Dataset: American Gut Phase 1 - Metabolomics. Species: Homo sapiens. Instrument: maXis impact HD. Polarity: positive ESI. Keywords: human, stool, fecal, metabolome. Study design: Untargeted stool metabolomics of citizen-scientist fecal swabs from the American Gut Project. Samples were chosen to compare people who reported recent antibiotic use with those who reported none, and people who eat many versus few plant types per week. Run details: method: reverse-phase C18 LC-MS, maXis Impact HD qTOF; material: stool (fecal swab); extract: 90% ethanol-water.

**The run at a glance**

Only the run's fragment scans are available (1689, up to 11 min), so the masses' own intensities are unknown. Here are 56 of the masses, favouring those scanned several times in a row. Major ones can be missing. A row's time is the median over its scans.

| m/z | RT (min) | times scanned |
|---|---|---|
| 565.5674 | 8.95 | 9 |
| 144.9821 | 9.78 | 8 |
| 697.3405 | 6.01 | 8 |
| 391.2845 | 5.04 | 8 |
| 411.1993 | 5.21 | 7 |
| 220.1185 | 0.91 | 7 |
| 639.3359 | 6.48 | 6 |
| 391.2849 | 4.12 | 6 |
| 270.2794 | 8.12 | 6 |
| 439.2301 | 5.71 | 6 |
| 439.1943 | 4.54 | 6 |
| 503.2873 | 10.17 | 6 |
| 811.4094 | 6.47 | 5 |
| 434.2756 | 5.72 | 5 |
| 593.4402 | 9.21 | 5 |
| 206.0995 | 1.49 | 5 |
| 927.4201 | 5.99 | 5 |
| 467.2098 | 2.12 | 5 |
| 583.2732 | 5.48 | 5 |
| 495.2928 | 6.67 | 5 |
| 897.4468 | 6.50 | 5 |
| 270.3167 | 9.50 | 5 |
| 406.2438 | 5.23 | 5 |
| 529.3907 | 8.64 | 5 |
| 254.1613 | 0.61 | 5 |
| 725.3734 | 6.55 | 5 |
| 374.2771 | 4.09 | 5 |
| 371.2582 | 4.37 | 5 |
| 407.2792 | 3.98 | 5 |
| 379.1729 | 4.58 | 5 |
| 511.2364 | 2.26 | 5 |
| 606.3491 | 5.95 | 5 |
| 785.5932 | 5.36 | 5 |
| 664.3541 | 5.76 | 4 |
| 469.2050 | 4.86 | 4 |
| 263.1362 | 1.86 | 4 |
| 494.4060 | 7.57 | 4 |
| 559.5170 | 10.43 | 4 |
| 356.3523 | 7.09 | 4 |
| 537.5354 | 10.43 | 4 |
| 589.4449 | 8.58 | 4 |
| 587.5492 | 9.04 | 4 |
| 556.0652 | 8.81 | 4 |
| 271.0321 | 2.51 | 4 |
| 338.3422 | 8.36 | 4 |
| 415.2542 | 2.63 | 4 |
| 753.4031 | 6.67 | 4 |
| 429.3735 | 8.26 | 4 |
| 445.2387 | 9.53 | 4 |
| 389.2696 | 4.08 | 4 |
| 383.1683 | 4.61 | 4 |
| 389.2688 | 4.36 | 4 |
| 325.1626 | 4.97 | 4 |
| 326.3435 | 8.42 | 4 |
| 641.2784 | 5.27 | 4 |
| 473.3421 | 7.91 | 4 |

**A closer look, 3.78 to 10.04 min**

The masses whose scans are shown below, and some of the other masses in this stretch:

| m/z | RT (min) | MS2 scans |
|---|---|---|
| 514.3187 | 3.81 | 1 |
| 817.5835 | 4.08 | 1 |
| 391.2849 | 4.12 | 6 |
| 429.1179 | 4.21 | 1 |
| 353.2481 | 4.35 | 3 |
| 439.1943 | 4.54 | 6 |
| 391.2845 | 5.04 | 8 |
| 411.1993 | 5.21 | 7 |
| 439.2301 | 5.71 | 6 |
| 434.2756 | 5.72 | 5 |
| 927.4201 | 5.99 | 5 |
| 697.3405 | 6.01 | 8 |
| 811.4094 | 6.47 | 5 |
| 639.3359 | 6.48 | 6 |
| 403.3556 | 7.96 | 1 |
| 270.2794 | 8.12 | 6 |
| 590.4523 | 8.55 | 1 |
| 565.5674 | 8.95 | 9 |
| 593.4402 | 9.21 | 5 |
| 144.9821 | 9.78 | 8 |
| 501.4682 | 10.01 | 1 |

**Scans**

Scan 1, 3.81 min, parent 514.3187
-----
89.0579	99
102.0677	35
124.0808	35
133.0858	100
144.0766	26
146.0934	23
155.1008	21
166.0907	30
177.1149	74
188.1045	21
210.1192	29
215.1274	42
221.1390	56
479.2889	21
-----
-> The ion is C23H48NO11+. (p = 0.95).
Peak formulas, by exact mass:
- 177.1149: C11H15NO+•
- 215.1274: C11H19O4+
- 221.1390: C10H21O5+

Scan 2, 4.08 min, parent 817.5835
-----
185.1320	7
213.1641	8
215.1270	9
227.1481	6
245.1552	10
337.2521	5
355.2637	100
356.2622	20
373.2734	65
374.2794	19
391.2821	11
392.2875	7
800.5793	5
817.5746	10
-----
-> The ion is C48H81O10+. (p = 1.00). Class: Steroids and steroid derivatives.
Peak formulas, by exact mass:
- 185.1320: C14H17+
- 213.1641: C16H21+
- 215.1270: C11H19O4+
- 337.2521: C24H33O+
- 355.2637: C24H35O2+
- 373.2734: C24H37O3+
- 391.2821: C24H39O4+
- 817.5746: precursor

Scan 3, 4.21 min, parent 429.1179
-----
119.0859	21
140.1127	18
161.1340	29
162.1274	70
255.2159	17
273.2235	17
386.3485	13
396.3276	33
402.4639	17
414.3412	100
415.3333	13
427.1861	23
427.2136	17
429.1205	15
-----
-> Fragments with one fitting formula: 162.1274 C11H16N+, 119.0859 C9H11+. No confident formula. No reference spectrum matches.

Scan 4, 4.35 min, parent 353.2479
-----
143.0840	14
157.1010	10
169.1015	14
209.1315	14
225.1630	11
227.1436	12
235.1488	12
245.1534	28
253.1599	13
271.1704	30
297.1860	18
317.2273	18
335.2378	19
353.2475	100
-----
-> The ion is C24H33O2+. May be an in-source fragment. (p = 1.00).
Peak formulas, by exact mass:
- 157.1010: C12H13+ (loss of C12H20O2)
- 169.1015: C13H13+ (loss of C11H20O2)
- 209.1315: C16H17+ (loss of C8H16O2)
- 225.1630: C17H21+ (loss of C7H12O2)
- 227.1436: C16H19O+ (loss of C8H14O)
- 235.1488: C18H19+ (loss of C6H14O2)
- 245.1534: C16H21O2+ (loss of C8H12)
- 271.1704: C18H23O2+ (loss of C6H10)
- 297.1860: C20H25O2+ (loss of C4H8)
- 317.2273: C24H29+ (loss of 2 H2O)
- 335.2378: C24H31O+ (loss of H2O)
- 353.2475: precursor

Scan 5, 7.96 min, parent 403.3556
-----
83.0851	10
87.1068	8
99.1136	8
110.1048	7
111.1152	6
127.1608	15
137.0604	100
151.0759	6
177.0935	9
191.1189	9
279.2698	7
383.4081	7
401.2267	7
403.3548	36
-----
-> [M+H]+ of C27H46O2; a weak lead is delta-Tocopherol, Cc1cc(O)cc2c1OC(C)(CCCC(C)CCCC(C)CCCC(C)C)CC2 or something close to it. (p = 0.60).
Peak formulas, by exact mass:
- 83.0851: C6H11+
- 137.0604: C8H9O2+
- 151.0759: C9H11O2+
- 403.3548: precursor
Chance of each structure for C27H46O2 [M+H]+:
- delta-Tocopherol, Cc1cc(O)cc2c1OC(C)(CCCC(C)CCCC(C)CCCC(C)C)CC2, p=0.39
- Cc1c(O)ccc2c1CCC(C)(CCCC(C)CCCC(C)CCCC(C)C)O2, p=0.16
- Cc1cc2c(cc1O)CCC(C)(CCCC(C)CCCC(C)CCCC(C)C)O2, p=0.09
- 2-hexadecyl-2,8-dimethyl-3,4-dihydrochromen-6-ol, CCCCCCCCCCCCCCCCC1(C)CCc2cc(O)cc(C)c2O1, p=0.04
- none of these, p=0.32

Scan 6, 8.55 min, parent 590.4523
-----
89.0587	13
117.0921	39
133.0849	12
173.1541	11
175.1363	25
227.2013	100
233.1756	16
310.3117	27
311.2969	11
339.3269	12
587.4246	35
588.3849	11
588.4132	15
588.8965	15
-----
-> Fragments with one fitting formula: 173.1541 C10H21O2+, 89.0587 C4H9O2+. No confident formula. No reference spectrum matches.

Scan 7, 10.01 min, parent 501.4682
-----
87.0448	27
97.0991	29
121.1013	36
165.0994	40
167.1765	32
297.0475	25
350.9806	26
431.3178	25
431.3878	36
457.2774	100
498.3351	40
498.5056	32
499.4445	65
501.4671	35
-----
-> Fragments with one fitting formula: 121.1013 C9H13+, 87.0448 C4H7O2+. No confident formula. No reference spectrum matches.

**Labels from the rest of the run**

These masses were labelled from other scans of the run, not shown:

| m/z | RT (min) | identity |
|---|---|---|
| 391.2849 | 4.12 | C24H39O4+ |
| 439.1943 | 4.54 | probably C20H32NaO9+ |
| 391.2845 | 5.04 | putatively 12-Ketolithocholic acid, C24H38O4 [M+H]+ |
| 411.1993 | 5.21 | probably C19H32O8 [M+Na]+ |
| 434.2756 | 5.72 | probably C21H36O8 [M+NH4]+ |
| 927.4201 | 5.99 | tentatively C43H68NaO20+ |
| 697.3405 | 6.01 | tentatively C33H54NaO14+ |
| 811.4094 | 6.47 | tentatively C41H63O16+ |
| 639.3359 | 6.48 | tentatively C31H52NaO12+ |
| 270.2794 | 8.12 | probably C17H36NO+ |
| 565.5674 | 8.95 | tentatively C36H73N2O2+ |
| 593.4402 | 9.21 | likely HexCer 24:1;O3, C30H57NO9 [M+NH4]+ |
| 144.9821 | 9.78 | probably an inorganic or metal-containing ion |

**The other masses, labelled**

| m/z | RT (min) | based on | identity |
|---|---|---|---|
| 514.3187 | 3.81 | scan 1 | C23H48NO11+ |
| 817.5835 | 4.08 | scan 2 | C48H81O10+ |
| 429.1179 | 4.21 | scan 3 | not assigned |
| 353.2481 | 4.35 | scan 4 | C24H33O2+ |
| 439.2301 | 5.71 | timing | probably [M+Na]+ of the molecule that gives 434.2756 (C21H36O8) |
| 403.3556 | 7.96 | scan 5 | tentatively delta-Tocopherol or an isomer, C27H46O2 [M+H]+ |
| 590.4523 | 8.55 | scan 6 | not assigned |
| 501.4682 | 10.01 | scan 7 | not assigned |

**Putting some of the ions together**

- At 5.72 min, 2 masses probably come from one molecule, C21H36O8: 434.2756 [M+NH4]+ and 439.2301 [M+Na]+.